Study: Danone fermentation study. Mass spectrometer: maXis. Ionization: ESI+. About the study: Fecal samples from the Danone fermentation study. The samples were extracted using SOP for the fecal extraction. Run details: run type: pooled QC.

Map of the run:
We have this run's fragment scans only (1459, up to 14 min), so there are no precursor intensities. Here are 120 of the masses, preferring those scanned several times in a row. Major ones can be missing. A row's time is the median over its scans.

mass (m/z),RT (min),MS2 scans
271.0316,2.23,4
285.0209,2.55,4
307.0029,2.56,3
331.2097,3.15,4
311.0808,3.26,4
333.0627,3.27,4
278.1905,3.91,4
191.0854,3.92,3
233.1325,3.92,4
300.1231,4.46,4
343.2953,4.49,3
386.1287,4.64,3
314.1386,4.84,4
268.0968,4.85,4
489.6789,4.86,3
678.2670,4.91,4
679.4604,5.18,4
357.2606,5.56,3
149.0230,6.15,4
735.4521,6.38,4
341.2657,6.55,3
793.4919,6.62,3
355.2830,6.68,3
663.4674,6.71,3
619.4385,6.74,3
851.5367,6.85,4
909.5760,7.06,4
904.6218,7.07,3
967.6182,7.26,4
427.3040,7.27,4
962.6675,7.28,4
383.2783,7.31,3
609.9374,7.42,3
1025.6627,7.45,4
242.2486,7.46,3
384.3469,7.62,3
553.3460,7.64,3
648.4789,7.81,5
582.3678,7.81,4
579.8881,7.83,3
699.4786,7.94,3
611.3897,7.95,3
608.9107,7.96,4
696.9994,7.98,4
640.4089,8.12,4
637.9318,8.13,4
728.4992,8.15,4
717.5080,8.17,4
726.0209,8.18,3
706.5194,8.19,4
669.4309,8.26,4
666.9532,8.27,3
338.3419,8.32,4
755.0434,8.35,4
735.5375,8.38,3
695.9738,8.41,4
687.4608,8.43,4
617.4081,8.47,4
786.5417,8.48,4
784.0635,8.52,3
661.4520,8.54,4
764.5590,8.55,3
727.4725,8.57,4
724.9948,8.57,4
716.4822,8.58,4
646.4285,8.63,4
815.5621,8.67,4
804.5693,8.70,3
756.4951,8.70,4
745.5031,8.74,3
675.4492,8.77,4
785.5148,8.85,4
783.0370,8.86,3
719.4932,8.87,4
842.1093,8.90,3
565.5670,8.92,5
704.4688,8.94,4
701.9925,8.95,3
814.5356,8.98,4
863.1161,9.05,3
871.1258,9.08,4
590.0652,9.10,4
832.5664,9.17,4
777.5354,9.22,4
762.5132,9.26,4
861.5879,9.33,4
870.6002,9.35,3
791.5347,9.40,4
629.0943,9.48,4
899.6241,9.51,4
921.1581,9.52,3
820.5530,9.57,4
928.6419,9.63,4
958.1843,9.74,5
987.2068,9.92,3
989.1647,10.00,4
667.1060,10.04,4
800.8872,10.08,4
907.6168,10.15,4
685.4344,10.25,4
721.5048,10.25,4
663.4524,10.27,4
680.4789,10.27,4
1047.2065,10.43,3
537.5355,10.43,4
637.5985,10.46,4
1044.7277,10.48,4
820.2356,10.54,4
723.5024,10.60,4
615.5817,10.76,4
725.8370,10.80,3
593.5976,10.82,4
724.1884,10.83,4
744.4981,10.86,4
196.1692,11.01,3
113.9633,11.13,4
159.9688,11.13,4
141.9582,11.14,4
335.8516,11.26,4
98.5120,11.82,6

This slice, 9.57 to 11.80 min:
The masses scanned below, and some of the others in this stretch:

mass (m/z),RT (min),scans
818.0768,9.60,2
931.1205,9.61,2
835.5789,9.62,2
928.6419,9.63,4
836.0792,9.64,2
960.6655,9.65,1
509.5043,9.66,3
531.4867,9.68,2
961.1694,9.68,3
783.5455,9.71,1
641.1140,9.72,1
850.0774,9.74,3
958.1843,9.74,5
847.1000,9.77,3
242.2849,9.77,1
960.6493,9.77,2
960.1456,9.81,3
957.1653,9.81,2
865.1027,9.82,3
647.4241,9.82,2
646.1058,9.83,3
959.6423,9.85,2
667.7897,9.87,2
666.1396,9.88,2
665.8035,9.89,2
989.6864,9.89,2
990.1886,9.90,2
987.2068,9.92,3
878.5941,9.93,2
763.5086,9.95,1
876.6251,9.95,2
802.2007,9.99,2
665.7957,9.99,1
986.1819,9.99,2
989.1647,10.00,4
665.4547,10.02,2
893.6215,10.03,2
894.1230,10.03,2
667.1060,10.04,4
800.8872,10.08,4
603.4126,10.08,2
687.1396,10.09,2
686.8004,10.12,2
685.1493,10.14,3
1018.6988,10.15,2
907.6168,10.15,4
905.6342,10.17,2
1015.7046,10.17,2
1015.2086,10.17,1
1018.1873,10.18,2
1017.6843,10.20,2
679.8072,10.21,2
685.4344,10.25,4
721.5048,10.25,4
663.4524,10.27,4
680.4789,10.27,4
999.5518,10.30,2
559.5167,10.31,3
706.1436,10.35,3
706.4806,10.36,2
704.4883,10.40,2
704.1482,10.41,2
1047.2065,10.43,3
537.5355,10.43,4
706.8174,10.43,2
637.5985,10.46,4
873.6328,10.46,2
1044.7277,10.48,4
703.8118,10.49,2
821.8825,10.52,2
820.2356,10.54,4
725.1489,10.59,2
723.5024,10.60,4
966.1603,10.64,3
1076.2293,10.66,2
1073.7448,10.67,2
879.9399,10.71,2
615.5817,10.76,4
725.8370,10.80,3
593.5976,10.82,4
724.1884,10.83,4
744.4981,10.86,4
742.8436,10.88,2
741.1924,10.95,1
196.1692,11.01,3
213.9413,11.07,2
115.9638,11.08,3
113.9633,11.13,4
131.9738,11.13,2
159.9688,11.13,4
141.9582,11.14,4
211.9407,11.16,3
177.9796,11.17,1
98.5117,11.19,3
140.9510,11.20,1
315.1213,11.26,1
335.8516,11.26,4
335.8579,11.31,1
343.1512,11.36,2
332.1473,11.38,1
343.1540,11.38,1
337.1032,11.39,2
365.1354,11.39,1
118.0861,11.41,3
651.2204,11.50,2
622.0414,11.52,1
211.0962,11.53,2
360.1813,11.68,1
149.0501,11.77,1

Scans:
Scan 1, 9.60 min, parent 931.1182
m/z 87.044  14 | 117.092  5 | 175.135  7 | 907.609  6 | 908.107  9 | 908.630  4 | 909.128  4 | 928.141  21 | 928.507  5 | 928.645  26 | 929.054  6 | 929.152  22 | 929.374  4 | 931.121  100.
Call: Low-mass fragments fit 87.044 C4H7O2+.

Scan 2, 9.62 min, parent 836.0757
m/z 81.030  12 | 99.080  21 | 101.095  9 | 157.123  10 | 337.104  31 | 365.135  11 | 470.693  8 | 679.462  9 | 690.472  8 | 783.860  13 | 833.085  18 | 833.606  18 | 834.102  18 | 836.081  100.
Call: Low-mass fragments fit 157.123 C9H17O2+, 99.080 C6H11O+.

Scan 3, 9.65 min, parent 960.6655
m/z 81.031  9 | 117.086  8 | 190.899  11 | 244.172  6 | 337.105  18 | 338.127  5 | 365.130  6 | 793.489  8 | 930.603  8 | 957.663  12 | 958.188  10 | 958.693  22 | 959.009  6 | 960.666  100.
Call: Unknown.

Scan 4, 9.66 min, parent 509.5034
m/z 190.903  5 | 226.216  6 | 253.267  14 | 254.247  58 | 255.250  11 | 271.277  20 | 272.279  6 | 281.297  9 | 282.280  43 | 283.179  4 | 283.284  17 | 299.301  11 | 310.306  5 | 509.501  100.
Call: Tentatively N-[2-(tetradecanoylamino)ethyl]hexadecanamide, CCCCCCCCCCCCCCCC(=O)NCCNC(=O)CCCCCCCCCCCCC or a related isomer (C32H64N2O2, [M+H]+). A better scan would help confirm this.
Fragment ions: 226.216: C14H28NO+ | 254.247: C16H32NO+ | 282.280: C18H36NO+ | 509.501: C32H65N2O2+ precursor

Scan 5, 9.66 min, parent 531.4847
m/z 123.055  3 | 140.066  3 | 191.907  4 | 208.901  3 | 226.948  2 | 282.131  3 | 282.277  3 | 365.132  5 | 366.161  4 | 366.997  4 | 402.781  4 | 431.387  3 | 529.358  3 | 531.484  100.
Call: Elutes with scan 4, and the two masses fit one molecule, C32H64N2O2, as [M+H]+ there and [M+Na]+ here. So this ion is probably C32H64N2NaO2+.

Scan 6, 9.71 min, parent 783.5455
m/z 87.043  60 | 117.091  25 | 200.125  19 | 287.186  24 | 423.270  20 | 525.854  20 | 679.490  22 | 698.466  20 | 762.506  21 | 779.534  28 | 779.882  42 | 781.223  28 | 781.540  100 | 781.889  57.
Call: Low-mass fragments fit 117.091 C6H13O2+, 87.043 C4H7O2+.

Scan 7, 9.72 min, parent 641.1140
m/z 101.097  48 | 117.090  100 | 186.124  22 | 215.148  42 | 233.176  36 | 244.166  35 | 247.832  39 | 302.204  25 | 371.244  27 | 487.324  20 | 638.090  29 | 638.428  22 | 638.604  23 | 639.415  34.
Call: Tentative composition C30H25O16+. A better scan would help confirm this.

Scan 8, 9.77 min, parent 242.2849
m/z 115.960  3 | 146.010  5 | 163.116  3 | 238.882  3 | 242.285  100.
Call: Tentative composition C16H36N+.

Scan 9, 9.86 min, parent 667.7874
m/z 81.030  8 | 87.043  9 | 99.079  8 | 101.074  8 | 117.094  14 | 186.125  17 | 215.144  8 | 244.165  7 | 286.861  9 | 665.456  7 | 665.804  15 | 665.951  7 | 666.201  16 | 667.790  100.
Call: Reads as inorganic or metal-containing ion. A better scan would help confirm this.

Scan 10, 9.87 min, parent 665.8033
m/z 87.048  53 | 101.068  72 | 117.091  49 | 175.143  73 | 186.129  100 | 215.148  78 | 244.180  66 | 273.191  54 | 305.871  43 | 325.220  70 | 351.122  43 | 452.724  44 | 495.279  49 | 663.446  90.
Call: Reads as inorganic or metal-containing ion. A better scan would help confirm this.

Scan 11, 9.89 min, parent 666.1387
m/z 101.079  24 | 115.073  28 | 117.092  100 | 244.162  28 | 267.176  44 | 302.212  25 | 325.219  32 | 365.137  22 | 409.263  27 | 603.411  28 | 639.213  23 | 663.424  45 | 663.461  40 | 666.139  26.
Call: Reads as inorganic or metal-containing ion. A better scan would help confirm this.

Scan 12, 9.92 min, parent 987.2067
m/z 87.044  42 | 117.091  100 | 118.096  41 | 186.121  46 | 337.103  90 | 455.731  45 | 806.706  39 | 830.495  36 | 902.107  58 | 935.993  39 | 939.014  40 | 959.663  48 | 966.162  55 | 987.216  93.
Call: Low-mass fragments fit 117.091 C6H13O2+, 87.044 C4H7O2+.

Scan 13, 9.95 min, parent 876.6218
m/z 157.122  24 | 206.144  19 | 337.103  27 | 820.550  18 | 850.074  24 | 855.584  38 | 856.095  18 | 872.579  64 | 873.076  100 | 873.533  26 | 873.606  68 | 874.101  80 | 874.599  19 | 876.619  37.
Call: Low-mass fragments fit 157.122 C9H17O2+.

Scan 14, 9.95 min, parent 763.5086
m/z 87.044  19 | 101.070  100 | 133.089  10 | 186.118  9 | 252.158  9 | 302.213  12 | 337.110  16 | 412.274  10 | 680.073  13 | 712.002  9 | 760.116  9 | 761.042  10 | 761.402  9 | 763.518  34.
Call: Low-mass fragments fit 101.070 C4H9N2O+, 87.044 C4H7O2+.

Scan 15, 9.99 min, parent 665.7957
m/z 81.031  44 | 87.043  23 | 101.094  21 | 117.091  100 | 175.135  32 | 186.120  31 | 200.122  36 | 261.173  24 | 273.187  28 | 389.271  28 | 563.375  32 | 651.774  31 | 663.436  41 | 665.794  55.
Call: Reads as inorganic or metal-containing ion. A better scan would help confirm this.

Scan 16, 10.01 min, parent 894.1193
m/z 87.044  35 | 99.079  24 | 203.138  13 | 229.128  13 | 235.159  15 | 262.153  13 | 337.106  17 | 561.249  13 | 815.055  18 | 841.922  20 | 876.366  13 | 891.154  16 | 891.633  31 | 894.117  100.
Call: Low-mass fragments fit 87.044 C4H7O2+.

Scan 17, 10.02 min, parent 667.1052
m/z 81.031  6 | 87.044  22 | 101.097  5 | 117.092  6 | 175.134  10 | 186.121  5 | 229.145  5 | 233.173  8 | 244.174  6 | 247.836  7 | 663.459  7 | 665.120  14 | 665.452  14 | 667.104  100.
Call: Reads as inorganic or metal-containing ion. A better scan would help confirm this.

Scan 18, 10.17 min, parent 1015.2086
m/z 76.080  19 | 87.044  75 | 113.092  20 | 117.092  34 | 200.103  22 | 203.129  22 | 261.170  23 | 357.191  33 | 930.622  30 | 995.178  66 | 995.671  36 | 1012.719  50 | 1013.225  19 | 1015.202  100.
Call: Low-mass fragments fit 87.044 C4H7O2+.

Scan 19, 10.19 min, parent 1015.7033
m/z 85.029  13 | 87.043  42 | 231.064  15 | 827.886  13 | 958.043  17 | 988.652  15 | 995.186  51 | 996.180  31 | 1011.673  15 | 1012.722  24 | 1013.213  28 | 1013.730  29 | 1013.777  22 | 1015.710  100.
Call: Low-mass fragments fit 87.043 C4H7O2+, 85.029 C4H5O2+.

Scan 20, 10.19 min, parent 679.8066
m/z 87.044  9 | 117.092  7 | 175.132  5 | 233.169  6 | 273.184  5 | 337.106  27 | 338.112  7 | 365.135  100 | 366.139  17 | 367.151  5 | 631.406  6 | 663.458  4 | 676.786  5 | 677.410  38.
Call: Low-mass fragments fit 117.092 C6H13O2+, 87.044 C4H7O2+.

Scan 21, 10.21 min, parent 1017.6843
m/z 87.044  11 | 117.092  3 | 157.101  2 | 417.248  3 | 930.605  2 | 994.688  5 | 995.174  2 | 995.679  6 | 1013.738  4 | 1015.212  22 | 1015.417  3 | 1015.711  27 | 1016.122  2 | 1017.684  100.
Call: Low-mass fragments fit 157.101 C12H13+, 87.044 C4H7O2+.

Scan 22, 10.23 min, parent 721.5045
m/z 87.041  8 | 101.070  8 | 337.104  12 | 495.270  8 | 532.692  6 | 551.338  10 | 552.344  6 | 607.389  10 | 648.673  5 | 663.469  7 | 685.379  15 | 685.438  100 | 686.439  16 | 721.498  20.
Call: Tentative composition C44H70N2O4P+. Another ion of the same compound would help confirm this. Much of the strong signal is not assigned to this ion.

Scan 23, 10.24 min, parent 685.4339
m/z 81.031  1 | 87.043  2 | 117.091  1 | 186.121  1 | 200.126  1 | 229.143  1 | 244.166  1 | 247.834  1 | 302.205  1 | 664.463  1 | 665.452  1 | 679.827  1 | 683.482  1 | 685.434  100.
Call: Tentative composition C42H63NaO4P+. Another ion of the same compound would help confirm this.

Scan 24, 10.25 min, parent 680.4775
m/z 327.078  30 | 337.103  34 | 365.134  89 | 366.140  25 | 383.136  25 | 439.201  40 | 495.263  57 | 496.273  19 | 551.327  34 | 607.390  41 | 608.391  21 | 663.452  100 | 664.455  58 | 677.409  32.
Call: [M+NH4]+ of C42H63O4P, probably Tris(2,4-di-tert-butylphenyl)phosphate, CC(C)(C)c1ccc(OP(=O)(Oc2ccc(C(C)(C)C)cc2C(C)(C)C)Oc2ccc(C(C)(C)C)cc2C(C)(C)C)c(C(C)(C)C)c1.

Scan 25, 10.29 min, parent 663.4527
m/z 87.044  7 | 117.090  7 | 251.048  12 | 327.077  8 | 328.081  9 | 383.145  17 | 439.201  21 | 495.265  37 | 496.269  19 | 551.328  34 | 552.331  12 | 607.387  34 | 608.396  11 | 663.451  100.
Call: Comes out with scan 24, and together they fit one molecule, C42H63O4P, as [M+NH4]+ there and [M+H]+ here. Tentative: Tris(2,4-di-tert-butylphenyl)phosphate (C42H63O4P, [M+H]+), CC(C)(C)c1cc(C(C)(C)C)ccc1OP(=O)(Oc1ccc(C(C)(C)C)cc1C(C)(C)C)Oc1ccc(C(C)(C)C)cc1C(C)(C)C, or a close isomer. Class: Organic phosphoric acids and derivatives.
Fragment ions: 327.077: C18H16O4P+ | 439.201: C26H32O4P+ | 495.265: C30H40O4P+ | 551.328: C34H48O4P+ | 607.387: C38H56O4P+ (C4H8 lost) | 608.396: C38H57O4P+• | 663.451: C42H64O4P+ precursor

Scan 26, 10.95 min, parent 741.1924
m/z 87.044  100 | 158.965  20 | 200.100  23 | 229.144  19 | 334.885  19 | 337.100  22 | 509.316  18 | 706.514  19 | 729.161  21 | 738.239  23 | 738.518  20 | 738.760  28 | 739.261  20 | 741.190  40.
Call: Low-mass fragments fit 87.044 C4H7O2+.

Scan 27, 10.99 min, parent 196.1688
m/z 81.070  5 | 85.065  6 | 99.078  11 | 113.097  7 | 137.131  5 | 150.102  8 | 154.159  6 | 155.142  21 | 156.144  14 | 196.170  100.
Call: Composition C12H22NO+; not identified further.
Fragment ions: 81.070: C6H9+ | 85.065: C5H9O+ | 137.131: C10H17+ (C2H5NO lost) | 154.159: C10H20N+ (C2H2O lost) | 155.142: C10H19O+ (C2H3N lost) | 196.170: C12H22NO+ precursor

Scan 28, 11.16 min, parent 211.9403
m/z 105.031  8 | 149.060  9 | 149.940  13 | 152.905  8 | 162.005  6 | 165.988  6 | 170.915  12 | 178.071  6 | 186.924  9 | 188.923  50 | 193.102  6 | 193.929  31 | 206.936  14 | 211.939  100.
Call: Reads as inorganic or metal-containing ion.

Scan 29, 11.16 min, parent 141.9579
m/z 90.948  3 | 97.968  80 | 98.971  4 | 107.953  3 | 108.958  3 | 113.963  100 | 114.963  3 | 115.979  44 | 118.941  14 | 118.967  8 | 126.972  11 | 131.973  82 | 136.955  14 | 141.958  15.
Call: Reads as inorganic or metal-containing ion.

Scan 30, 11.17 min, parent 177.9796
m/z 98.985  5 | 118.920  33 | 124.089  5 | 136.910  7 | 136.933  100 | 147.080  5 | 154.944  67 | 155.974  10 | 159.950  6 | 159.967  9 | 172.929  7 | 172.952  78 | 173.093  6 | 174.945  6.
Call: Reads as inorganic or metal-containing ion.

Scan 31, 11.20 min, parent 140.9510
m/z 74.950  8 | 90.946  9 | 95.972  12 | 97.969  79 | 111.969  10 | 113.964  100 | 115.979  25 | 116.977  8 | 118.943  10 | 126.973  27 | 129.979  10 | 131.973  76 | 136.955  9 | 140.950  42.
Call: Reads as inorganic or metal-containing ion.

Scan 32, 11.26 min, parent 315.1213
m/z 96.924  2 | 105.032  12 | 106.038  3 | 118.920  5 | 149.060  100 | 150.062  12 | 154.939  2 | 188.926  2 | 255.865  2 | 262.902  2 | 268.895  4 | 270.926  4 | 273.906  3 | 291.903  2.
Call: [M+H]+ of C18H18O5, probably Diethylene glycol dibenzoate, O=C(OCCOCCOC(=O)c1ccccc1)c1ccccc1. A better scan would help confirm this.
Fragment ions: 105.032: C7H5O+ benzoyl | 149.060: C9H9O2+
Chance of each structure for C18H18O5 [M+H]+: 0.83 Diethylene glycol dibenzoate, O=C(OCCOCCOC(=O)c1ccccc1)c1ccccc1 | 0.17 other

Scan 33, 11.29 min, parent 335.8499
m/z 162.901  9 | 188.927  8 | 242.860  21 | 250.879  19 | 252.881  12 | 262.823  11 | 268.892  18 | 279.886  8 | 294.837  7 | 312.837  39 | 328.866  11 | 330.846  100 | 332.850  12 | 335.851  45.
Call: Reads as inorganic or metal-containing ion.

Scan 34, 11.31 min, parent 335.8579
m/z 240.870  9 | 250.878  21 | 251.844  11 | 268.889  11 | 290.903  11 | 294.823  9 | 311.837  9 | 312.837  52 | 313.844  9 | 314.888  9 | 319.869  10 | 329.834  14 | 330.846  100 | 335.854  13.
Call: Reads as inorganic or metal-containing ion.

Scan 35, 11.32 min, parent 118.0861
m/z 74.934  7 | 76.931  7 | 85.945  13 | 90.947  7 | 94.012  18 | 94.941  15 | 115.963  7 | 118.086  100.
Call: Composition C5H12NO2+; not identified further.

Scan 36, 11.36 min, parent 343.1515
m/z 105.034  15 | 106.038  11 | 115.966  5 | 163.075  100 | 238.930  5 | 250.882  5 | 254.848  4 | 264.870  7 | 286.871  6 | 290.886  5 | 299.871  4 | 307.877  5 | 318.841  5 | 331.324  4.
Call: Tentative composition C18H24NaO5+.
Fragment ions: 105.034: C7H5O+ | 163.075: C10H11O2+

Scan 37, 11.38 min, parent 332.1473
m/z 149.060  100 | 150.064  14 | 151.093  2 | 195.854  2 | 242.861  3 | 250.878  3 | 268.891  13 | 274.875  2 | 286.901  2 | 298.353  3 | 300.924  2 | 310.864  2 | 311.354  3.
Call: [M+NH4]+ of C18H18O5, probably Diethylene glycol dibenzoate, O=C(OCCOCCOC(=O)c1ccccc1)c1ccccc1. A better scan would help confirm this.
Fragment ions: 149.060: C9H9O2+
Chance of each structure for C18H18O5 [M+NH4]+: 0.71 Diethylene glycol dibenzoate, O=C(OCCOCCOC(=O)c1ccccc1)c1ccccc1 | 0.29 other

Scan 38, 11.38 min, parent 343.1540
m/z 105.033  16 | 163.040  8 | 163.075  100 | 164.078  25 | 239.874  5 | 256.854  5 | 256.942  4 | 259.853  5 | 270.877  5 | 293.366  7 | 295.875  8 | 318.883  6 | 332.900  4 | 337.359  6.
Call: Tentatively Di(propylene glycol) dibenzoate, CC(COCC(C)OC(=O)c1ccccc1)OC(=O)c1ccccc1 or a related isomer (C20H22O5, [M+H]+). A better scan would help confirm this.
Fragment ions: 105.033: C7H5O+ | 163.075: C10H11O2+
Chance of each structure for C20H22O5 [M+H]+: 0.46 Di(propylene glycol) dibenzoate, CC(COCC(C)OC(=O)c1ccccc1)OC(=O)c1ccccc1 | 0.05 3-(3-benzoyloxypropoxy)propyl benzoate, O=C(OCCCOCCCOC(=O)c1ccccc1)c1ccccc1 | 0.05 2-(2-benzoyloxypropoxy)propyl benzoate, CC(COC(=O)c1ccccc1)OCC(C)OC(=O)c1ccccc1 | 0.44 other

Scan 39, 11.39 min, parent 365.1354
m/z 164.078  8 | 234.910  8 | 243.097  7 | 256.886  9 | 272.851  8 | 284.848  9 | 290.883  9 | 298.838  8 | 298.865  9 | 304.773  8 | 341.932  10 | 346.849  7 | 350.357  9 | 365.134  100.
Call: Appears at about the same time as scan 38, and the two masses fit one molecule, C20H22O5, as [M+H]+ there and [M+Na]+ here. So this ion is probably C20H22NaO5+.

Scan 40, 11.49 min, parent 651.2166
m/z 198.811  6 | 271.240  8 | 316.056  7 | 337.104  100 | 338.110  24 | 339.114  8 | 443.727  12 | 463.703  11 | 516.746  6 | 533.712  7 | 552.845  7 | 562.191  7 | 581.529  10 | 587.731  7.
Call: Tentative composition C36H36NaO10+. A better scan would help confirm this.
Fragment ions: 337.104: C18H18NaO5+ | 338.110: C18H19NaO5+•

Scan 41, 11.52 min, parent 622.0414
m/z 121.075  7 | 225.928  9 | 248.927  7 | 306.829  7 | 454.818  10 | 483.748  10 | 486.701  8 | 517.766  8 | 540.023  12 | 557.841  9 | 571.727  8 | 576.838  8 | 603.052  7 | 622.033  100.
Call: Reads as inorganic or metal-containing ion.

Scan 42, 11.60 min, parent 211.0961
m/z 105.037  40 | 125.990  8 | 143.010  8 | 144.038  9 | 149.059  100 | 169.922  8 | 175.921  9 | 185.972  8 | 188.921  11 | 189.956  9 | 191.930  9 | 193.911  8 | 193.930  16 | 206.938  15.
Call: Tentative composition C11H15O4+.
Fragment ions: 149.059: C9H9O2+ (C2H6O2 lost)
Chance of each structure for C11H14O4 [M+H]+: 0.32 2-(2-Hydroxyethoxy)ethyl benzoate, O=C(OCCOCCO)c1ccccc1 | 0.68 other

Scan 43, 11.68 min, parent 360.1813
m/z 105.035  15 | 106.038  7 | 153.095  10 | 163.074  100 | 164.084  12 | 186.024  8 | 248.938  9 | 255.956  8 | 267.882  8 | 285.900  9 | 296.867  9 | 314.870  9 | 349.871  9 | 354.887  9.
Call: Tentative composition C20H26NO5+.
Fragment ions: 163.074: C10H11O2+

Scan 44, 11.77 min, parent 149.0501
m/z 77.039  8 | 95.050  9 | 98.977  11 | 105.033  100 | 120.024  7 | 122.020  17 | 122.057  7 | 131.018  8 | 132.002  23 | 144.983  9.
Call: No confident match or formula.

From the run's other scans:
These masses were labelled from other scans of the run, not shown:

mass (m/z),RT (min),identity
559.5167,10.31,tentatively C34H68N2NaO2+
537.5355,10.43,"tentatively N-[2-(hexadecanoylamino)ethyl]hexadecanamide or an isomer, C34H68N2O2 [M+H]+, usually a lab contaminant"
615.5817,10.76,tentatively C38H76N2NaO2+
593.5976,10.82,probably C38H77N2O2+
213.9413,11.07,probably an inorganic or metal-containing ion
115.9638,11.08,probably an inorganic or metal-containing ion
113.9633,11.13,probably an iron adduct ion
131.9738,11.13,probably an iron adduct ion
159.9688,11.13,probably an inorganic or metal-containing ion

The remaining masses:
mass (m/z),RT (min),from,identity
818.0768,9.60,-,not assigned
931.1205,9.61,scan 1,not assigned
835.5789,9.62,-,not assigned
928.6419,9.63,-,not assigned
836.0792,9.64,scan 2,not assigned
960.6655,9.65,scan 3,not assigned
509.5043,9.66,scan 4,"tentatively N-[2-(tetradecanoylamino)ethyl]hexadecanamide or an isomer, C32H64N2O2 [M+H]+, usually a lab contaminant"
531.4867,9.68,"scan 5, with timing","probably [M+Na]+ of the molecule that gives 509.5043 (C32H64N2O2), usually a lab contaminant"
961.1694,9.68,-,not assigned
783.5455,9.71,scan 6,not assigned
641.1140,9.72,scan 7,tentatively C30H25O16+
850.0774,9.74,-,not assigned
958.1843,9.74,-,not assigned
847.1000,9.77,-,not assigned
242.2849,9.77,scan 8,tentatively C16H36N+
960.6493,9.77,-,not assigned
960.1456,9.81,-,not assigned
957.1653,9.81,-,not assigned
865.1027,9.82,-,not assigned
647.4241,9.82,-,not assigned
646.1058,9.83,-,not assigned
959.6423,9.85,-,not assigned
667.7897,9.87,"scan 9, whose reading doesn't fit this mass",not assigned
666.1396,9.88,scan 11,probably an inorganic or metal-containing ion
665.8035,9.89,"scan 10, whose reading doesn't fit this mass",not assigned
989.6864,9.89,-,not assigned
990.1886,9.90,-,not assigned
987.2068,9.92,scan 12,not assigned
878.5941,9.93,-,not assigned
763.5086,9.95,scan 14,not assigned
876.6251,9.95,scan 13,not assigned
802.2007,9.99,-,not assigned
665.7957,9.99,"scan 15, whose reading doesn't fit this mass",not assigned
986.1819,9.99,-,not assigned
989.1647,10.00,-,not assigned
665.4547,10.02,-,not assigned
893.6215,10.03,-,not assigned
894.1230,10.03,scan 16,not assigned
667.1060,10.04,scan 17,probably an inorganic or metal-containing ion
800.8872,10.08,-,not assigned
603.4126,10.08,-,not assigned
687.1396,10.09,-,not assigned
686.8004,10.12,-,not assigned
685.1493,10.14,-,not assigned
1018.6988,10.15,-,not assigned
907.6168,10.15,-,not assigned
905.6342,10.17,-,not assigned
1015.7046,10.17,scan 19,not assigned
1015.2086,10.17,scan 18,not assigned
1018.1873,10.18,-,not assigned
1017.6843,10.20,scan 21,not assigned
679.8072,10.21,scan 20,not assigned
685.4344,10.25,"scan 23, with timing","probably [M+Na]+ of the molecule that gives 680.4789 (likely Tris(2,4-di-tert-butylphenyl)phosphate), usually a lab contaminant"
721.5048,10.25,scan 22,tentatively C44H70N2O4P+ (the spectrum may be mixed)
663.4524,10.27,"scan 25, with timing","probably [M+H]+ of the molecule that gives 680.4789 (likely Tris(2,4-di-tert-butylphenyl)phosphate), usually a lab contaminant"
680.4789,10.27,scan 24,"likely Tris(2,4-di-tert-butylphenyl)phosphate, C42H63O4P [M+NH4]+, usually a lab contaminant"
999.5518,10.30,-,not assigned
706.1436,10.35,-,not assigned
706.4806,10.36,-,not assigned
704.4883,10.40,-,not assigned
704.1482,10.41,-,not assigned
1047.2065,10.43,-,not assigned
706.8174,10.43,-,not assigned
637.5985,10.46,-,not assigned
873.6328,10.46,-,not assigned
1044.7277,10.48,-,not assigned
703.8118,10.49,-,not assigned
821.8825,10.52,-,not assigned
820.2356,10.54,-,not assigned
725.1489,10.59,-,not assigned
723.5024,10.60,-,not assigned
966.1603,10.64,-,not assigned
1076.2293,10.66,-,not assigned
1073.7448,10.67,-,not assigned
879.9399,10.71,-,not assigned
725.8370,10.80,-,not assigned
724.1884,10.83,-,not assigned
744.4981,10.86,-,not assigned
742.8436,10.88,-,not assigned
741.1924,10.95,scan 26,not assigned
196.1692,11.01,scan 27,C12H22NO+
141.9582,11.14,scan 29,probably an inorganic or metal-containing ion
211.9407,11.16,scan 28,probably an inorganic or metal-containing ion
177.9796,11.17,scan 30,probably an inorganic or metal-containing ion
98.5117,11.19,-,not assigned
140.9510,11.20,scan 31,probably an inorganic or metal-containing ion
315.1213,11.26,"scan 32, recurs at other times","likely Diethylene glycol dibenzoate, C18H18O5 [M+H]+, usually a lab contaminant (perhaps background, or a peak's tail)"
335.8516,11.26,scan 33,probably an inorganic or metal-containing ion
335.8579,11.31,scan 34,probably an inorganic or metal-containing ion
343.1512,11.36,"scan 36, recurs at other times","tentatively C18H24NaO5+ (perhaps background, or a peak's tail)"
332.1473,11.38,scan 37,"likely Diethylene glycol dibenzoate, C18H18O5 [M+NH4]+, usually a lab contaminant"
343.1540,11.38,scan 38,"tentatively Di(propylene glycol) dibenzoate or an isomer, C20H22O5 [M+H]+, usually a lab contaminant"
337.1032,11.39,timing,"probably [M+Na]+ of the molecule that gives 332.1473 (likely Diethylene glycol dibenzoate), usually a lab contaminant"
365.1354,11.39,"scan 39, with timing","probably [M+Na]+ of the molecule that gives 343.1540 (tentatively Di(propylene glycol) dibenzoate or an isomer), usually a lab contaminant"
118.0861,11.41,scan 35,probably C5H12NO2+
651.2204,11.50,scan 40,tentatively C36H36NaO10+
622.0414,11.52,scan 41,probably an inorganic or metal-containing ion
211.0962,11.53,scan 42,tentatively C11H15O4+
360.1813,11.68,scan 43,tentatively C20H26NO5+
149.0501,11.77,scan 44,not assigned

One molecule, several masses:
- At 9.66 min, 2 masses probably come from one molecule, tentatively N-[2-(tetradecanoylamino)ethyl]hexadecanamide or an isomer (C32H64N2O2), usually a lab contaminant: 509.5043 [M+H]+ and 531.4867 [M+Na]+.
- At 10.27 min, 3 masses probably come from one molecule, likely Tris(2,4-di-tert-butylphenyl)phosphate (C42H63O4P), usually a lab contaminant: 680.4789 [M+NH4]+, 663.4524 [M+H]+ and 685.4344 [M+Na]+.
- At 11.38 min, 2 masses probably come from one molecule, likely Diethylene glycol dibenzoate (C18H18O5), usually a lab contaminant: 332.1473 [M+NH4]+ and 337.1032 [M+Na]+.
- At 11.38 min, 2 masses probably come from one molecule, tentatively Di(propylene glycol) dibenzoate or an isomer (C20H22O5), usually a lab contaminant: 343.1540 [M+H]+ and 365.1354 [M+Na]+.